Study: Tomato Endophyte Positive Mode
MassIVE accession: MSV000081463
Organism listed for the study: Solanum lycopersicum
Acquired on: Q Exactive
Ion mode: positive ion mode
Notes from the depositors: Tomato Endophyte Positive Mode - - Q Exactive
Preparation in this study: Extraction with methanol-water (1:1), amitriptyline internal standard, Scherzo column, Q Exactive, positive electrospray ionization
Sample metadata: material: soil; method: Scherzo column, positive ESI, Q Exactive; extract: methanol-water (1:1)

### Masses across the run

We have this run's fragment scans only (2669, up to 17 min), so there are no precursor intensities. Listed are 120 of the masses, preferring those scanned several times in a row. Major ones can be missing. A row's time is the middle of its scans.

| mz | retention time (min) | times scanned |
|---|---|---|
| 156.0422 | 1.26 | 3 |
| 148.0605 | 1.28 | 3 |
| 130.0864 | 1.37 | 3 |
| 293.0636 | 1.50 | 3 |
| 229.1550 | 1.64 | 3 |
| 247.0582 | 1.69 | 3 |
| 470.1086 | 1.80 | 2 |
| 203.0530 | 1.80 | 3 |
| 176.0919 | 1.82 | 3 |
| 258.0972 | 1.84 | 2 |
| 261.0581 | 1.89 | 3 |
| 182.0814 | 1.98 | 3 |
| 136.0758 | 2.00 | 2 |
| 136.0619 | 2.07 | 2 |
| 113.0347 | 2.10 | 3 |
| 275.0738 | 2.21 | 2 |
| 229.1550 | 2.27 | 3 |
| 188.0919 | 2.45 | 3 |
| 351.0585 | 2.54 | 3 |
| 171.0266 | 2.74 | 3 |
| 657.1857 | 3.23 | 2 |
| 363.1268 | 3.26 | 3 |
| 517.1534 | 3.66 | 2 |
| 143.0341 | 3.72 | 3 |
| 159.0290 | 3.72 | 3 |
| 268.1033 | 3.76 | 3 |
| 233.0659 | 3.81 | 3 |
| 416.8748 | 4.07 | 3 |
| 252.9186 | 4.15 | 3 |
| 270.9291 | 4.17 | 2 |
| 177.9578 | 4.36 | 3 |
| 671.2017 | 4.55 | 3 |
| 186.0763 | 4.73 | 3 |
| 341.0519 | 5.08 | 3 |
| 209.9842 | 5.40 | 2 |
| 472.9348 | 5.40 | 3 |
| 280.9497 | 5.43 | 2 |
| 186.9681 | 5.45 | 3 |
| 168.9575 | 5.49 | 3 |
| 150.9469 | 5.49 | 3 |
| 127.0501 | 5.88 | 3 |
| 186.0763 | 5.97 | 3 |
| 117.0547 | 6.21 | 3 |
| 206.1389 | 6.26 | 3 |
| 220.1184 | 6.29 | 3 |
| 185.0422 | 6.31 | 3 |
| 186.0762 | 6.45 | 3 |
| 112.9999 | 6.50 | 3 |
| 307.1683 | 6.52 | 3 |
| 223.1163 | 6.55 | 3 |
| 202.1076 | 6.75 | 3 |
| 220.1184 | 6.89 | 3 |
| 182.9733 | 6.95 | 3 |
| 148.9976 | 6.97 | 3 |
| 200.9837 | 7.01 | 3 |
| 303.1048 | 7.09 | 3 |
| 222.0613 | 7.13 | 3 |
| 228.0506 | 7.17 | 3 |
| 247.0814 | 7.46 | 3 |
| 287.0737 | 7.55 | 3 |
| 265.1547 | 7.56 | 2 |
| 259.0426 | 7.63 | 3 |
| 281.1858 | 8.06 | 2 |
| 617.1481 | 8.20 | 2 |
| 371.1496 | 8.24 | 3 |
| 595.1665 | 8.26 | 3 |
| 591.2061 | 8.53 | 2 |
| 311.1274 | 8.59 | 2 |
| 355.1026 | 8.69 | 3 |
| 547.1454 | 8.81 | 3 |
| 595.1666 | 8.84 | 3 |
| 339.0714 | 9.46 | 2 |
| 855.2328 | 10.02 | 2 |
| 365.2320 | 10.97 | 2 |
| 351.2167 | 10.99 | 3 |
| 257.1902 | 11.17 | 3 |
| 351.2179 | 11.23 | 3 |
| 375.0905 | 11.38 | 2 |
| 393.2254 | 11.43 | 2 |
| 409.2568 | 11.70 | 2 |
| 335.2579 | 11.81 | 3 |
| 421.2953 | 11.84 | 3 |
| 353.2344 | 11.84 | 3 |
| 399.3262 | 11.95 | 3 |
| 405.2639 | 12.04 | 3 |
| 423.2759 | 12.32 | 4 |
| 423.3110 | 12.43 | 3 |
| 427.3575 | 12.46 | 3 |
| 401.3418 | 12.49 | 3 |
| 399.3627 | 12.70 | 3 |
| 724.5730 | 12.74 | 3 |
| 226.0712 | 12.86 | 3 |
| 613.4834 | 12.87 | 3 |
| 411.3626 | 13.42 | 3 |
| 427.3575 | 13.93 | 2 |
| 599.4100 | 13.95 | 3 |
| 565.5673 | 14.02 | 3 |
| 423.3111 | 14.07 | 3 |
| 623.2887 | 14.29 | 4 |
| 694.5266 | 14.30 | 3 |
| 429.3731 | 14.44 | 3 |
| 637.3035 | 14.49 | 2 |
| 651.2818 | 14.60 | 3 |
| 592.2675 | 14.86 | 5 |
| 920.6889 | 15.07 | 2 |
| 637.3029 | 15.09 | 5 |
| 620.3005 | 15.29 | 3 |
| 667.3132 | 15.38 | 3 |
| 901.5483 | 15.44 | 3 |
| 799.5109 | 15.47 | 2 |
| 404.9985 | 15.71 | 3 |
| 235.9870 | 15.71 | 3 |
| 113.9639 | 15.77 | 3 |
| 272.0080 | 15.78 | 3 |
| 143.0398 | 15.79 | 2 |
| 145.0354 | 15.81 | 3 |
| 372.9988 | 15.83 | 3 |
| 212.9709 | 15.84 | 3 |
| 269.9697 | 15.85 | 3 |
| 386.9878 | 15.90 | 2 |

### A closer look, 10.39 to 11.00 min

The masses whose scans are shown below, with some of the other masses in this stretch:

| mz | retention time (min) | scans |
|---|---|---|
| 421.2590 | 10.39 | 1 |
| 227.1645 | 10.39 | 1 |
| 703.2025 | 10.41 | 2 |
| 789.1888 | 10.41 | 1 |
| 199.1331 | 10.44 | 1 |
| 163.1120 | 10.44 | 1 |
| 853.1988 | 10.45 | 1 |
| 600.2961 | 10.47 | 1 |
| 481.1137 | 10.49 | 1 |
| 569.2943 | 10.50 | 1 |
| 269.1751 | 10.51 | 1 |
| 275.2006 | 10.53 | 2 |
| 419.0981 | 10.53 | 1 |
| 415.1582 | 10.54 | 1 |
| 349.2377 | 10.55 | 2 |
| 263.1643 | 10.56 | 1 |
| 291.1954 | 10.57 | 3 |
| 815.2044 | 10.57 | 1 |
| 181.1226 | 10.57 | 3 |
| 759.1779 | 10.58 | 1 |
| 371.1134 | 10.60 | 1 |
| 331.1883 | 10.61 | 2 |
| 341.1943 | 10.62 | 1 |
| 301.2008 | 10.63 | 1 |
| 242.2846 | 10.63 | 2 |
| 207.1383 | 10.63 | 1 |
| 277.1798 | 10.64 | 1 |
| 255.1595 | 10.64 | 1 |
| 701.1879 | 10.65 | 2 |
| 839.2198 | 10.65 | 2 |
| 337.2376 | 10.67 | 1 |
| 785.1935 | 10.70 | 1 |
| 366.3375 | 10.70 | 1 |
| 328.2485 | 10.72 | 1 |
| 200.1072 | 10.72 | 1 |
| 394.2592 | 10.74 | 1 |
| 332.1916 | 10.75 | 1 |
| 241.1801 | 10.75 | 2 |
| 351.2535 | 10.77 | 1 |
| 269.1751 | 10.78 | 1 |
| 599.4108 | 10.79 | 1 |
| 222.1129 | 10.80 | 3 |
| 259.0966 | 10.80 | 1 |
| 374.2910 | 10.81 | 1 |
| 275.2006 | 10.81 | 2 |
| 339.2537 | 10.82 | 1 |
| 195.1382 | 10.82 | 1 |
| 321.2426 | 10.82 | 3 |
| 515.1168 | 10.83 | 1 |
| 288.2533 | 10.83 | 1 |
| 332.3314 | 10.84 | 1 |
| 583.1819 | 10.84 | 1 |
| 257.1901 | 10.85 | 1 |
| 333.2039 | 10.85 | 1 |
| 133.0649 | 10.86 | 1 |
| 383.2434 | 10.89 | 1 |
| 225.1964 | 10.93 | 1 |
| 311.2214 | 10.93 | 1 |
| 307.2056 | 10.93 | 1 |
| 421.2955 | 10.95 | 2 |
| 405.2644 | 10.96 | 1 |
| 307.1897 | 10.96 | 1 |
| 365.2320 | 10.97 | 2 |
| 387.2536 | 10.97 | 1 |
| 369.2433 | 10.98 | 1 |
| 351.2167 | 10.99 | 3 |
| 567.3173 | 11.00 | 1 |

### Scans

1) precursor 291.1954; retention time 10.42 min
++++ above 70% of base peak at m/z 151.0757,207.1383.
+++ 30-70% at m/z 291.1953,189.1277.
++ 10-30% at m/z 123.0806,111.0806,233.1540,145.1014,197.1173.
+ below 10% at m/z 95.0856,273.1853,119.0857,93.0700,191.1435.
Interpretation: Composition C18H27O3+; not identified further. (p = 0.99).
Fragment ions:
- 93.0700: C7H9+
- 95.0856: C7H11+
- 111.0806: C7H11O+
- 119.0857: C9H11+
- 123.0806: C8H11O+
- 145.1014: C11H13+
- 151.0757: C9H11O2+
- 189.1277: C13H17O+
- 191.1435: C13H19O+
- 197.1173: C11H17O3+ loss of C7H10
- 207.1383: C13H19O2+ loss of C5H8O
- 233.1540: C15H21O2+ loss of C3H6O
- 273.1853: C18H25O2+ loss of H2O
- 291.1953: C18H27O3+ (precursor)

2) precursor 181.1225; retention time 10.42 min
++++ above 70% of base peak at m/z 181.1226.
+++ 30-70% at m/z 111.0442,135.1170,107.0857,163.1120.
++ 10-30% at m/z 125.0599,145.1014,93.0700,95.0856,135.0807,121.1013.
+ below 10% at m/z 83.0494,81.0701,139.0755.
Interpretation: Composition C11H17O2+; not identified further. (p = 1.00).
Fragment ions:
- 81.0701: C6H9+
- 83.0494: C5H7O+ loss of C6H10O
- 93.0700: C7H9+ loss of C4H8O2
- 95.0856: C7H11+ loss of C4H6O2
- 107.0857: C8H11+ loss of C3H6O2
- 111.0442: C6H7O2+ loss of C5H10
- 121.1013: C9H13+ loss of C2H4O2
- 125.0599: C7H9O2+ loss of C4H8
- 135.0807: C9H11O+ loss of C2H6O
- 135.1170: C10H15+ loss of CH2O2
- 139.0755: C8H11O2+ loss of C3H6
- 145.1014: C11H13+ loss of 2 H2O
- 163.1120: C11H15O+ loss of H2O
- 181.1226: C11H17O2+ (precursor)

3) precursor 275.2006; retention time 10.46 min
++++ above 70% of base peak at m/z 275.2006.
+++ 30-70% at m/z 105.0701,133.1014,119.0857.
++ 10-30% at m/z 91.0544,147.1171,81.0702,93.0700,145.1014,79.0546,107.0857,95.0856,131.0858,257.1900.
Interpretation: Composition C18H27O2+; not identified further. (p = 1.00). Class: Fatty Acyls.
Fragment ions:
- 79.0546: C6H7+
- 81.0702: C6H9+
- 91.0544: C7H7+
- 93.0700: C7H9+
- 95.0856: C7H11+
- 105.0701: C8H9+
- 107.0857: C8H11+
- 119.0857: C9H11+
- 131.0858: C10H11+
- 133.1014: C10H13+
- 145.1014: C11H13+
- 147.1171: C11H15+
- 257.1900: C18H25O+ loss of H2O
- 275.2006: C18H27O2+ (precursor)

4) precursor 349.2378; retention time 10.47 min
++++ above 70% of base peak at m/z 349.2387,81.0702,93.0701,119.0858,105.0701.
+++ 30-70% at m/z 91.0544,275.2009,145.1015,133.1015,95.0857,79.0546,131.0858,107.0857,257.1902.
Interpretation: Composition C21H33O4+; not identified further. (p = 1.00).
Chance of each structure for C21H34O5 [M+H-H2O]+:
- CCC=CCC1C(=O)C=CC1CCCCCCCC(=O)OCC(O)CO, p=0.38
- other, p=0.62
Fragment ions:
- 79.0546: C6H7+
- 81.0702: C6H9+
- 91.0544: C7H7+
- 93.0701: C7H9+
- 95.0857: C7H11+
- 105.0701: C8H9+
- 107.0857: C8H11+
- 119.0858: C9H11+
- 131.0858: C10H11+
- 133.1015: C10H13+
- 145.1015: C11H13+
- 257.1902: C18H25O+ loss of C3H8O3
- 275.2009: C18H27O2+ loss of C3H6O2
- 349.2387: C21H33O4+ (precursor)

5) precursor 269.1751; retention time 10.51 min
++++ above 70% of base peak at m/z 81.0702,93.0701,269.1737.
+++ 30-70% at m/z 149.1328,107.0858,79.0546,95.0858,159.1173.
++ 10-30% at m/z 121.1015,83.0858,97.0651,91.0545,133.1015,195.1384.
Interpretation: Composition C15H25O4+; not identified further. (p = 1.00).
Fragment ions:
- 79.0546: C6H7+
- 81.0702: C6H9+
- 83.0858: C6H11+
- 91.0545: C7H7+
- 93.0701: C7H9+
- 95.0858: C7H11+
- 97.0651: C6H9O+
- 107.0858: C8H11+
- 121.1015: C9H13+
- 133.1015: C10H13+
- 149.1328: C11H17+
- 159.1173: C12H15+
- 195.1384: C12H19O2+ loss of C3H6O2
- 269.1737: C15H25O4+ (precursor)

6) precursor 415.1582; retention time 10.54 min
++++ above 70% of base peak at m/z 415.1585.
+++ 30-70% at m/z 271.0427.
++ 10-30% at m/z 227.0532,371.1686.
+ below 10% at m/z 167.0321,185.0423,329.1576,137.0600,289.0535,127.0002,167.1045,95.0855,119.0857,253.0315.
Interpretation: C17H28NaO10+; most likely C17H28O10 as [M+Na]+. No structure assigned. (p = 0.94).
Chance of each structure for C17H28O10 [M+Na]+:
- CCCCCCCC(=O)OC1OC(COC(=O)CC(=O)O)C(O)C(O)C1O (in silico), p=0.19
- other, p=0.81
Fragment ions:
- 137.0600: C8H9O2+
- 167.0321: C6H8NaO4+
- 185.0423: C6H10NaO5+
- 227.0532: C8H12NaO6+
- 271.0427: C9H12NaO8+
- 289.0535: C9H14NaO9+
- 329.1576: C14H26NaO7+ loss of C3H2O3
- 371.1686: C16H28NaO8+ loss of CO2
- 415.1585: C17H28NaO10+ (precursor)

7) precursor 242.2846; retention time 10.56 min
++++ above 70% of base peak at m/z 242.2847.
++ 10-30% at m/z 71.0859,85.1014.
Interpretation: Composition C16H36N+; not identified further. (p = 1.00). Class: Organonitrogen compounds.
Fragment ions:
- 71.0859: C5H11+
- 85.1014: C6H13+
- 242.2847: C16H36N+ (precursor)

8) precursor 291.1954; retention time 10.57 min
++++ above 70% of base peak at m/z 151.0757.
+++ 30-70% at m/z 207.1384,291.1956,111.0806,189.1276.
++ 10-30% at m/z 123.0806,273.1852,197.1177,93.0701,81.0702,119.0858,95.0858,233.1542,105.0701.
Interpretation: Composition C18H27O3+; not identified further. (p = 0.99).
Fragment ions:
- 81.0702: C6H9+
- 93.0701: C7H9+
- 95.0858: C7H11+
- 105.0701: C8H9+
- 111.0806: C7H11O+
- 119.0858: C9H11+
- 123.0806: C8H11O+
- 151.0757: C9H11O2+
- 189.1276: C13H17O+
- 197.1177: C11H17O3+ loss of C7H10
- 207.1384: C13H19O2+ loss of C5H8O
- 233.1542: C15H21O2+ loss of C3H6O
- 273.1852: C18H25O2+ loss of H2O
- 291.1956: C18H27O3+ (precursor)

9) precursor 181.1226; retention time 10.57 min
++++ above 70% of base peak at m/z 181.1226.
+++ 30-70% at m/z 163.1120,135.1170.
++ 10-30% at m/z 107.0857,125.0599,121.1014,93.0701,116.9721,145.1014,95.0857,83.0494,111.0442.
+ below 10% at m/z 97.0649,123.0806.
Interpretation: Formula C11H16O2, ion [M+H]+. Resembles Dihydroactinidiolide (CC12CCCC(C)(C)C1=CC(=O)O2) but not peak for peak; possibly an isomer. Compound class: Organoheterocyclic compounds > Benzofurans.
Fragment ions:
- 93.0701: C7H9+ loss of C4H8O2
- 95.0857: C7H11+ loss of C4H6O2
- 97.0649: C6H9O+ loss of C5H8O
- 107.0857: C8H11+ loss of C3H6O2
- 111.0442: C6H7O2+ loss of C5H10
- 121.1014: C9H13+ loss of C2H4O2
- 123.0806: C8H11O+ loss of C3H6O
- 125.0599: C7H9O2+ loss of C4H8
- 135.1170: C10H15+ loss of CH2O2
- 145.1014: C11H13+ loss of 2 H2O
- 163.1120: C11H15O+ loss of H2O
- 181.1226: C11H17O2+ (precursor)

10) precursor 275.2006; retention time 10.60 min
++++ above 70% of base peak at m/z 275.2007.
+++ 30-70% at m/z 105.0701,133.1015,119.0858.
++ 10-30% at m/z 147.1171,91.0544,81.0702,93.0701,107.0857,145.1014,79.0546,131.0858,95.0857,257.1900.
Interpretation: Composition C18H27O2+; not identified further. (p = 1.00). Class: Fatty Acyls.
Fragment ions:
- 79.0546: C6H7+
- 81.0702: C6H9+
- 91.0544: C7H7+
- 93.0701: C7H9+
- 95.0857: C7H11+
- 105.0701: C8H9+
- 107.0857: C8H11+
- 119.0858: C9H11+
- 131.0858: C10H11+
- 133.1015: C10H13+
- 145.1014: C11H13+
- 147.1171: C11H15+
- 257.1900: C18H25O+ loss of H2O
- 275.2007: C18H27O2+ (precursor)

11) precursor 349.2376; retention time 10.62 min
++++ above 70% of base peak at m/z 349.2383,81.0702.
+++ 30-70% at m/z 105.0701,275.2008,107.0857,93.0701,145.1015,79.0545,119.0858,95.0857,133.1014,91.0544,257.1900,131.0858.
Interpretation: Composition C21H33O4+; not identified further. (p = 1.00).
Fragment ions:
- 79.0545: C6H7+
- 81.0702: C6H9+
- 91.0544: C7H7+
- 93.0701: C7H9+
- 95.0857: C7H11+
- 105.0701: C8H9+
- 107.0857: C8H11+
- 119.0858: C9H11+
- 131.0858: C10H11+
- 133.1014: C10H13+
- 145.1015: C11H13+
- 257.1900: C18H25O+ loss of C3H8O3
- 275.2008: C18H27O2+ loss of C3H6O2
- 349.2383: C21H33O4+ (precursor)

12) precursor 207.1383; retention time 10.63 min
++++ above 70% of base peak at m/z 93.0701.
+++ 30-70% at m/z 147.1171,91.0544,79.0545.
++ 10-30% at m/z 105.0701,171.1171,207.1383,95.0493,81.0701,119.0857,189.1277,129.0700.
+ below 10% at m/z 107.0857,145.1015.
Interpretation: Composition C13H19O2+; not identified further. (p = 1.00).
Fragment ions:
- 79.0545: C6H7+
- 81.0701: C6H9+
- 91.0544: C7H7+
- 93.0701: C7H9+
- 95.0493: C6H7O+
- 105.0701: C8H9+
- 107.0857: C8H11+
- 119.0857: C9H11+ loss of C4H8O2
- 129.0700: C10H9+
- 145.1015: C11H13+ loss of C2H6O2
- 147.1171: C11H15+ loss of C2H4O2
- 171.1171: C13H15+ loss of 2 H2O
- 189.1277: C13H17O+ loss of H2O
- 207.1383: C13H19O2+ (precursor)

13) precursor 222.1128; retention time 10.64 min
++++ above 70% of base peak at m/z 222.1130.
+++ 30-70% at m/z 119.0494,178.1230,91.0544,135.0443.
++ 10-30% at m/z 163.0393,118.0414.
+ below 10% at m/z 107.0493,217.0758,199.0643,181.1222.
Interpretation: Composition C12H16NO3+; not identified further. (p = 1.00).
Fragment ions:
- 91.0544: C7H7+
- 107.0493: C7H7O+
- 118.0414: C8H6O+•
- 119.0494: C8H7O+
- 135.0443: C8H7O2+ loss of C4H9NO
- 163.0393: C9H7O3+ loss of C3H9N
- 178.1230: C11H16NO+ loss of CO2
- 222.1130: C12H16NO3+ (precursor)

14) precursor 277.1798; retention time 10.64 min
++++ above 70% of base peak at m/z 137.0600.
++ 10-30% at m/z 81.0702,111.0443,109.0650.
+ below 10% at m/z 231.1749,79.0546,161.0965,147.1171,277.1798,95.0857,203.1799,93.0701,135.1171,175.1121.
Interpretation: Composition C17H25O3+; not identified further. (p = 1.00).
Fragment ions:
- 79.0546: C6H7+
- 81.0702: C6H9+
- 93.0701: C7H9+
- 95.0857: C7H11+
- 109.0650: C7H9O+
- 111.0443: C6H7O2+
- 135.1171: C10H15+
- 137.0600: C8H9O2+
- 147.1171: C11H15+
- 161.0965: C11H13O+
- 203.1799: C15H23+ loss of C2H2O3
- 231.1749: C16H23O+ loss of CH2O2
- 277.1798: C17H25O3+ (precursor)

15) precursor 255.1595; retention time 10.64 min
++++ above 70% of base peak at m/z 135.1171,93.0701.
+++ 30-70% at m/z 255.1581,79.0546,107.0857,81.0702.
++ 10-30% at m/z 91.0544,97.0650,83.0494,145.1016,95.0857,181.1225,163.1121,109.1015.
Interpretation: C14H23O4+; most likely C14H22O4 as [M+H]+. No structure assigned. (p = 0.75).
Fragment ions:
- 79.0546: C6H7+
- 81.0702: C6H9+
- 83.0494: C5H7O+
- 91.0544: C7H7+
- 93.0701: C7H9+
- 95.0857: C7H11+
- 97.0650: C6H9O+
- 107.0857: C8H11+
- 109.1015: C8H13+
- 135.1171: C10H15+
- 145.1016: C11H13+
- 163.1121: C11H15O+ loss of C3H8O3
- 181.1225: C11H17O2+ loss of C3H6O2
- 255.1581: C14H23O4+ (precursor)

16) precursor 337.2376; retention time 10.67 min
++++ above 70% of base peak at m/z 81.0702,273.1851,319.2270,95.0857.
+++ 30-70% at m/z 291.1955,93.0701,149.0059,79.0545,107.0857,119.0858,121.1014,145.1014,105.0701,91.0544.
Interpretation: C20H33O4+; most likely C20H32O4 as [M+H]+. No structure assigned. (p = 0.72).
Fragment ions:
- 79.0545: C6H7+
- 81.0702: C6H9+
- 91.0544: C7H7+
- 93.0701: C7H9+
- 95.0857: C7H11+
- 105.0701: C8H9+
- 107.0857: C8H11+
- 119.0858: C9H11+
- 121.1014: C9H13+
- 145.1014: C11H13+
- 273.1851: C18H25O2+
- 291.1955: C18H27O3+ loss of C2H6O
- 319.2270: C20H31O3+ loss of H2O

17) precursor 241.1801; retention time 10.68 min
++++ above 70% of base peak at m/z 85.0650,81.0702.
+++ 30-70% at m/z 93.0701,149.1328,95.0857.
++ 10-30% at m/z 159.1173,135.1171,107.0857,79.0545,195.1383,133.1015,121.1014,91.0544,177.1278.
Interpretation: Composition C14H25O3+; not identified further. (p = 0.98).
Fragment ions:
- 79.0545: C6H7+
- 81.0702: C6H9+
- 85.0650: C5H9O+
- 91.0544: C7H7+
- 93.0701: C7H9+
- 95.0857: C7H11+
- 107.0857: C8H11+
- 121.1014: C9H13+
- 135.1171: C10H15+
- 149.1328: C11H17+ loss of C3H8O3
- 159.1173: C12H15+
- 177.1278: C12H17O+
- 195.1383: C12H19O2+ loss of C2H6O

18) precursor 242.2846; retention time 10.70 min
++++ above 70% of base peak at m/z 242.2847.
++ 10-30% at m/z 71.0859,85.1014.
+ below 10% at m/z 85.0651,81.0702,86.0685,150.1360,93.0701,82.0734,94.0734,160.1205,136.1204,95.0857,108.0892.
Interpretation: Composition C16H36N+; not identified further. (p = 1.00). Class: Organonitrogen compounds.
Fragment ions:
- 71.0859: C5H11+
- 85.1014: C6H13+
- 242.2847: C16H36N+ (precursor)

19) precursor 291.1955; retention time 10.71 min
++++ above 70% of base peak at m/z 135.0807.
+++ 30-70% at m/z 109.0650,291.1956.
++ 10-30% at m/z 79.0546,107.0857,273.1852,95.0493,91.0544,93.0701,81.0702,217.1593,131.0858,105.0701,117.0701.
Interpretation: Composition C18H27O3+; not identified further. (p = 1.00).
Fragment ions:
- 79.0546: C6H7+
- 81.0702: C6H9+
- 91.0544: C7H7+
- 93.0701: C7H9+
- 95.0493: C6H7O+
- 105.0701: C8H9+
- 107.0857: C8H11+
- 109.0650: C7H9O+
- 117.0701: C9H9+
- 131.0858: C10H11+
- 135.0807: C9H11O+
- 217.1593: C15H21O+ loss of C3H6O2
- 273.1852: C18H25O2+ loss of H2O
- 291.1956: C18H27O3+ (precursor)

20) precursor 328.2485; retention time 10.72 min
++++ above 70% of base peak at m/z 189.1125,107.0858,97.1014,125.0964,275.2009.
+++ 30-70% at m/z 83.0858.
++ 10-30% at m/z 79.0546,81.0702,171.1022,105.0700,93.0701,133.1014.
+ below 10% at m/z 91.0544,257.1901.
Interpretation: Composition C18H34NO4+; not identified further. (p = 1.00).
Fragment ions:
- 79.0546: C6H7+
- 81.0702: C6H9+
- 83.0858: C6H11+
- 91.0544: C7H7+
- 93.0701: C7H9+
- 97.1014: C7H13+
- 105.0700: C8H9+
- 107.0858: C8H11+
- 125.0964: C8H13O+
- 133.1014: C10H13+
- 171.1022: C9H15O3+
- 189.1125: C9H17O4+
- 257.1901: C18H25O+
- 275.2009: C18H27O2+ loss of 2 H2O + NH3

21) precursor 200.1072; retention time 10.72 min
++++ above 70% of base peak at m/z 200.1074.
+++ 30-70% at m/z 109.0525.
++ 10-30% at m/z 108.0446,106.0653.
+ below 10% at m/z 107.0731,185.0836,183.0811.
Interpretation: C13H14NO+; most likely C13H13NO as [M+H]+. No structure assigned. (p = 1.00). Class: Benzene and substituted derivatives.
Fragment ions:
- 106.0653: C7H8N+ loss of C6H6O
- 107.0731: C7H9N+•
- 108.0446: C6H6NO+ loss of C7H8
- 109.0525: C6H7NO+•
- 200.1074: C13H14NO+ (precursor)

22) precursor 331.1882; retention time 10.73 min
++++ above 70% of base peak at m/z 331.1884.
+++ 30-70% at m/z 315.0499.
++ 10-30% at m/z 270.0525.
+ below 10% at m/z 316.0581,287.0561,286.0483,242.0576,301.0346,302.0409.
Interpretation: Tentative composition C18H28NaO4+. This scan alone may not settle the call.

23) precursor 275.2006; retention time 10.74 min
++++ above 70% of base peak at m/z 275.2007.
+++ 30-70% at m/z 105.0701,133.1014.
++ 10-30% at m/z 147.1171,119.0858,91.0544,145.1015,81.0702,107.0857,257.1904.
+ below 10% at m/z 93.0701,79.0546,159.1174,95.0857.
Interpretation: Composition C18H27O2+; not identified further. (p = 1.00). Class: Fatty Acyls. Possibly formed in the source.
Fragment ions:
- 79.0546: C6H7+
- 81.0702: C6H9+
- 91.0544: C7H7+
- 93.0701: C7H9+
- 95.0857: C7H11+
- 105.0701: C8H9+
- 107.0857: C8H11+
- 119.0858: C9H11+
- 133.1014: C10H13+
- 145.1015: C11H13+
- 147.1171: C11H15+
- 159.1174: C12H15+
- 257.1904: C18H25O+ loss of H2O
- 275.2007: C18H27O2+ (precursor)

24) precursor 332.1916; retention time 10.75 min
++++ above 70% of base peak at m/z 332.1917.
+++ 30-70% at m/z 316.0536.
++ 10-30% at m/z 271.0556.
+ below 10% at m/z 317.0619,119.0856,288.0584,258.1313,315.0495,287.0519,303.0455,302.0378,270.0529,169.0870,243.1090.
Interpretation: Tentative composition C18H28NaO4+. What was isolated is the M+1 isotope of that ion.

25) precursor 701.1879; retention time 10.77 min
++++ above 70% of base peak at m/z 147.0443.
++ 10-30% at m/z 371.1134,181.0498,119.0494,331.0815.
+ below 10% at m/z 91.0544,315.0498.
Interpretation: By mass alone: 91.0544 C7H7+. Candidate ion formulas, none certain: C37H33O14+ 0.49. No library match.

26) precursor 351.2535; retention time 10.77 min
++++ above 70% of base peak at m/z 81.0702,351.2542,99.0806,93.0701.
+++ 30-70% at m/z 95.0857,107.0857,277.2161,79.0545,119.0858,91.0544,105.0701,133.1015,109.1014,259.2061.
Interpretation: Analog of FA 18:3;O; mass difference +56.0262, +C3H4O. Ion C21H35O4+, neutral C21H34O4. The link is tentative.
Fragment ions:
- 79.0545: C6H7+
- 81.0702: C6H9+
- 91.0544: C7H7+
- 93.0701: C7H9+
- 95.0857: C7H11+
- 99.0806: C6H11O+
- 105.0701: C8H9+
- 107.0857: C8H11+
- 109.1014: C8H13+
- 119.0858: C9H11+
- 133.1015: C10H13+
- 277.2161: C18H29O2+ loss of C3H6O2
- 351.2542: C21H35O4+ (precursor)

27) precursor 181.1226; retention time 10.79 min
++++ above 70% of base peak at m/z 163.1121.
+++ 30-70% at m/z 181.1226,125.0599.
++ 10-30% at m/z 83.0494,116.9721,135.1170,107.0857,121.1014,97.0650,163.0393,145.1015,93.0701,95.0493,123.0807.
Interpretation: C11H17O2+; most likely C11H16O2 as [M+H]+. No structure assigned. (p = 0.92).
Chance of each structure for C11H16O2 [M+H]+:
- 3-methyl-1-(7-oxabicyclo[2.2.1]heptan-2-yl)but-2-en-1-one, CC(C)=CC(=O)C1CC2CCC1O2, p=0.10
- 2,2-dimethyl-5,6,7,8-tetrahydro-3H-chromen-4-one, CC1(C)CC(=O)C2=C(CCCC2)O1, p=0.06
- CC(C)=CC(=O)CC1CCCC1=O (in silico), p=0.03
- other, p=0.81
Fragment ions:
- 83.0494: C5H7O+ loss of C6H10O
- 93.0701: C7H9+ loss of C4H8O2
- 95.0493: C6H7O+ loss of C5H10O
- 97.0650: C6H9O+ loss of C5H8O
- 107.0857: C8H11+ loss of C3H6O2
- 121.1014: C9H13+ loss of C2H4O2
- 123.0807: C8H11O+ loss of C3H6O
- 125.0599: C7H9O2+ loss of C4H8
- 135.1170: C10H15+ loss of CH2O2
- 145.1015: C11H13+ loss of 2 H2O
- 163.1121: C11H15O+ loss of H2O
- 181.1226: C11H17O2+ (precursor)

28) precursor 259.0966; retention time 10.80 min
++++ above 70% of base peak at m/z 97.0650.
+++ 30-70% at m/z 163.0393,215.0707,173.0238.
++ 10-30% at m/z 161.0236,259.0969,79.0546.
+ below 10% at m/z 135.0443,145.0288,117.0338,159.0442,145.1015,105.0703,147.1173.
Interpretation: Composition C15H15O4+; not identified further. (p = 0.99).
Fragment ions:
- 79.0546: C6H7+
- 97.0650: C6H9O+
- 117.0338: C8H5O+
- 135.0443: C8H7O2+
- 145.0288: C9H5O2+
- 145.1015: C11H13+
- 159.0442: C10H7O2+
- 161.0236: C9H5O3+ loss of C6H10O
- 163.0393: C9H7O3+ loss of C6H8O
- 215.0707: C13H11O3+ loss of C2H4O
- 259.0969: C15H15O4+ (precursor)

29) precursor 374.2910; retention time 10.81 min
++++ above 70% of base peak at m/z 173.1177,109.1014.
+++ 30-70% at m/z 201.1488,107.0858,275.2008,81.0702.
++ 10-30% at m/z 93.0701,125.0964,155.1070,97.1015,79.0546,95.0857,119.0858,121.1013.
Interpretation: C20H40NO5+; most likely C20H36O5 as [M+NH4]+. No structure assigned. (p = 0.92).
Fragment ions:
- 79.0546: C6H7+
- 81.0702: C6H9+
- 93.0701: C7H9+
- 95.0857: C7H11+
- 97.1015: C7H13+
- 107.0858: C8H11+
- 109.1014: C8H13+
- 119.0858: C9H11+
- 121.1013: C9H13+
- 125.0964: C8H13O+
- 155.1070: C9H15O2+
- 173.1177: C9H17O3+
- 201.1488: C11H21O3+
- 275.2008: C18H27O2+

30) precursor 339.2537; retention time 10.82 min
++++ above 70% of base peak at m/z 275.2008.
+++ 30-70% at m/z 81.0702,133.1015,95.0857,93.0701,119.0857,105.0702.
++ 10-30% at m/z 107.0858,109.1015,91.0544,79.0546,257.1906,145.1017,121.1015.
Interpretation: Elutes with scan 29, and together they fit one molecule, C20H36O5, as [M+NH4]+ there and [M+H-H2O]+ here. So this ion is probably C20H35O4+.
Fragment ions:
- 79.0546: C6H7+
- 81.0702: C6H9+
- 91.0544: C7H7+
- 93.0701: C7H9+
- 95.0857: C7H11+
- 105.0702: C8H9+
- 107.0858: C8H11+
- 109.1015: C8H13+
- 119.0857: C9H11+
- 121.1015: C9H13+
- 133.1015: C10H13+
- 145.1017: C11H13+
- 257.1906: C18H25O+
- 275.2008: C18H27O2+

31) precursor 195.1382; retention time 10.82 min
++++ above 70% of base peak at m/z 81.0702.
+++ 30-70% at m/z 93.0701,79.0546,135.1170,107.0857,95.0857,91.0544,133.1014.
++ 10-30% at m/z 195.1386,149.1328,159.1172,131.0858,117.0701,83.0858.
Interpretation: Composition C12H19O2+; not identified further. Possibly formed in the source. (p = 1.00).
Fragment ions:
- 79.0546: C6H7+
- 81.0702: C6H9+
- 83.0858: C6H11+
- 91.0544: C7H7+
- 93.0701: C7H9+
- 95.0857: C7H11+
- 107.0857: C8H11+ loss of C4H8O2
- 117.0701: C9H9+
- 131.0858: C10H11+
- 133.1014: C10H13+ loss of C2H6O2
- 135.1170: C10H15+ loss of C2H4O2
- 149.1328: C11H17+ loss of CH2O2
- 159.1172: C12H15+ loss of 2 H2O
- 195.1386: C12H19O2+ (precursor)

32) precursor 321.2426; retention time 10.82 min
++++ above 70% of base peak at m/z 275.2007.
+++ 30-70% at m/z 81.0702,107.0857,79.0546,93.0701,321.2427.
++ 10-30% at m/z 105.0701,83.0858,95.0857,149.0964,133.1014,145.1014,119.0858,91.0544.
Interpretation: Tentatively the lipid FA 18:4;O ethyl ester (C20H32O3, [M+H]+). (p = 0.69).
Fragment ions:
- 79.0546: C6H7+
- 81.0702: C6H9+
- 83.0858: C6H11+
- 91.0544: C7H7+
- 93.0701: C7H9+
- 95.0857: C7H11+
- 105.0701: C8H9+
- 107.0857: C8H11+
- 119.0858: C9H11+
- 133.1014: C10H13+
- 145.1014: C11H13+
- 149.0964: C10H13O+
- 275.2007: C18H27O2+ loss of C2H6O
- 321.2427: C20H33O3+ (precursor)

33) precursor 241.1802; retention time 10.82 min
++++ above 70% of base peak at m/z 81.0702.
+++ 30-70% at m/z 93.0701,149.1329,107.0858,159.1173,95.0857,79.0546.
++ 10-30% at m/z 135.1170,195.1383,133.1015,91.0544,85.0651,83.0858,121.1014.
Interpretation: Tentatively the lipid FA 12:2;O ethyl ester (C14H24O3, [M+H]+). (p = 0.58).
Fragment ions:
- 79.0546: C6H7+
- 81.0702: C6H9+
- 83.0858: C6H11+
- 85.0651: C5H9O+
- 91.0544: C7H7+
- 93.0701: C7H9+
- 95.0857: C7H11+
- 107.0858: C8H11+
- 121.1014: C9H13+
- 135.1170: C10H15+
- 149.1329: C11H17+ loss of C3H8O3
- 159.1173: C12H15+
- 195.1383: C12H19O2+ loss of C2H6O

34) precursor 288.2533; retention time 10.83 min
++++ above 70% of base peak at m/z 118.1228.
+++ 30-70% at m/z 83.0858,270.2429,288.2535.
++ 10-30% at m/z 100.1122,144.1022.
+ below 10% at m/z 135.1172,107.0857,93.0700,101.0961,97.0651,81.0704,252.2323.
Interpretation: C16H34NO3+; most likely C16H33NO3 as [M+H]+. No structure assigned. (p = 1.00). Class: Fatty Acyls.
Fragment ions:
- 83.0858: C6H11+
- 100.1122: C6H14N+
- 118.1228: C6H16NO+
- 135.1172: C10H15+
- 144.1022: C7H14NO2+
- 270.2429: C16H32NO2+ loss of H2O
- 288.2535: C16H34NO3+ (precursor)

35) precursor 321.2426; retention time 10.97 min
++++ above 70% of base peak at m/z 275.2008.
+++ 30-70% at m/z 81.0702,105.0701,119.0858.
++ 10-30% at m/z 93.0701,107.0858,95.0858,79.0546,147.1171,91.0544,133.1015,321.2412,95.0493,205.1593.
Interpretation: Tentatively the lipid FA 18:4;O ethyl ester (C20H32O3, [M+H]+). (p = 0.68).
Fragment ions:
- 79.0546: C6H7+
- 81.0702: C6H9+
- 91.0544: C7H7+
- 93.0701: C7H9+
- 95.0493: C6H7O+
- 95.0858: C7H11+
- 105.0701: C8H9+
- 107.0858: C8H11+
- 119.0858: C9H11+
- 133.1015: C10H13+
- 147.1171: C11H15+
- 205.1593: C14H21O+
- 275.2008: C18H27O2+ loss of C2H6O
- 321.2412: C20H33O3+ (precursor)

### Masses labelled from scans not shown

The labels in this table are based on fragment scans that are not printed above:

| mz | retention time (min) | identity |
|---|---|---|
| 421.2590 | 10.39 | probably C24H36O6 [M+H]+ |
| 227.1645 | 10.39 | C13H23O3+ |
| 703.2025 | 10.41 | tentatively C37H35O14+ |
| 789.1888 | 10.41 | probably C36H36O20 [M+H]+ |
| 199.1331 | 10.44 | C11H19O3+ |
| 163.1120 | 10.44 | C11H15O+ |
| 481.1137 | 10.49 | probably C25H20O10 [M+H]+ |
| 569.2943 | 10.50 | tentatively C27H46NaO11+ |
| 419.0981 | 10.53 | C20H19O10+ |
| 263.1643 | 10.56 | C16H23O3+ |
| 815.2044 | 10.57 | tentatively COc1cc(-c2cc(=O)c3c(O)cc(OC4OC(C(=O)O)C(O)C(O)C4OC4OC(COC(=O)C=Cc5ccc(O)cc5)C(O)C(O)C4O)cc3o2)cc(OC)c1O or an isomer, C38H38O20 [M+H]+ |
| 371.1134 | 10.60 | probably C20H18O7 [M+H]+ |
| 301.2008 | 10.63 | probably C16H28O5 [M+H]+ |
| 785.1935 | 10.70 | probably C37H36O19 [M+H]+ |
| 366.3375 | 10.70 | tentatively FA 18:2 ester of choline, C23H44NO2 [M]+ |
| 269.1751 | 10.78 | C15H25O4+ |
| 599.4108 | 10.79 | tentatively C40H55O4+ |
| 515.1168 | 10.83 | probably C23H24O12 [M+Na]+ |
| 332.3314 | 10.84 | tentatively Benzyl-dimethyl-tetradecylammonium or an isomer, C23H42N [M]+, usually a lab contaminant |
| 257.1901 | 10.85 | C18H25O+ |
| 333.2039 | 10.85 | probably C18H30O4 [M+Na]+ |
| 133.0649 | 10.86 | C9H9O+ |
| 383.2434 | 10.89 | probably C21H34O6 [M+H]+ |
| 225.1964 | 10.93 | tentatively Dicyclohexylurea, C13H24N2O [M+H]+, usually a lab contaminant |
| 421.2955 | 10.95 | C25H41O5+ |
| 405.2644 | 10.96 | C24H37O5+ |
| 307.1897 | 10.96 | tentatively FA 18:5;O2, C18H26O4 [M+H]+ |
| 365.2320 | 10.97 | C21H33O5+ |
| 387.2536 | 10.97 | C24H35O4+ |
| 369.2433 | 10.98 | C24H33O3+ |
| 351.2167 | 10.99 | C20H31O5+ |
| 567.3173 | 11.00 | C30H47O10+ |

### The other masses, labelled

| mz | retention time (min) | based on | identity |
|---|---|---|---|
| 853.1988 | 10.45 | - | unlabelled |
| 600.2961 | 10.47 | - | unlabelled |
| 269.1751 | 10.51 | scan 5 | C15H25O4+ |
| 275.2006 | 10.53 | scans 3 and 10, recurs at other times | C18H27O2+ (perhaps background, or a peak's tail) |
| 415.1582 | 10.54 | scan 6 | probably C17H28O10 [M+Na]+ |
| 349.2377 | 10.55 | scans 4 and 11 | C21H33O4+ |
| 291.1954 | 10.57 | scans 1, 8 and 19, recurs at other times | C18H27O3+ (perhaps background, or a peak's tail) |
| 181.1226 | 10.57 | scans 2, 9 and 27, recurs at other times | tentatively Dihydroactinidiolide or an isomer, C11H16O2 [M+H]+ (perhaps background, or a peak's tail) |
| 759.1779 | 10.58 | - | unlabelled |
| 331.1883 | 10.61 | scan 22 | tentatively C18H28NaO4+ |
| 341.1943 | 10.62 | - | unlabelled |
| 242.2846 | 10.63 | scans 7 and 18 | C16H36N+ |
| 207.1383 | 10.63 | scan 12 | C13H19O2+ |
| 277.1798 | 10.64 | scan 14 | C17H25O3+ |
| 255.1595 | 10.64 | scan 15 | probably C14H22O4 [M+H]+ |
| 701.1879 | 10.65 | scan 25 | unlabelled |
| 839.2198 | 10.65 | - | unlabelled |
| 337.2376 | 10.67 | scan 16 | probably C20H32O4 [M+H]+ |
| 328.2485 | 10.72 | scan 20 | C18H34NO4+ |
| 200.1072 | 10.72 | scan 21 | probably C13H13NO [M+H]+ |
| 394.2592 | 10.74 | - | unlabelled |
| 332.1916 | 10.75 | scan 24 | perhaps an isotope peak of C18H28NaO4+ |
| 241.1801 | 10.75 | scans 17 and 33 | tentatively FA 12:2;O ethyl ester, C14H24O3 [M+H]+ |
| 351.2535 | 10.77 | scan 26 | C21H35O4+ |
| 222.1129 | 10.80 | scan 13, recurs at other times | C12H16NO3+ (perhaps background, or a peak's tail) |
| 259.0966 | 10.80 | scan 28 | C15H15O4+ |
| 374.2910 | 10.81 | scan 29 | probably C20H36O5 [M+NH4]+ |
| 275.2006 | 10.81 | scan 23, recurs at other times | C18H27O2+ (perhaps background, or a peak's tail) |
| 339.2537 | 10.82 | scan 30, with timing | probably [M+H-H2O]+ of the molecule that gives 374.2910 (C20H36O5) |
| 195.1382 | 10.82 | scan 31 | C12H19O2+ |
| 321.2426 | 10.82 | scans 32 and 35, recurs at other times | tentatively FA 18:4;O ethyl ester, C20H32O3 [M+H]+ (perhaps background, or a peak's tail) |
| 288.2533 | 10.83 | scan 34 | probably C16H33NO3 [M+H]+ |
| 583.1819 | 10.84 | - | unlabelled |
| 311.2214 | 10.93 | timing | probably [M+H]+ of the molecule that gives 333.2039 (C18H30O4) |
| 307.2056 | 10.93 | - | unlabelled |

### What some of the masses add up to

- At 10.81 min, 2 masses probably come from one molecule, C20H36O5: 374.2910 [M+NH4]+ and 339.2537 [M+H-H2O]+.
- At 10.85 min, 2 masses probably come from one molecule, C18H30O4: 333.2039 [M+Na]+ and 311.2214 [M+H]+.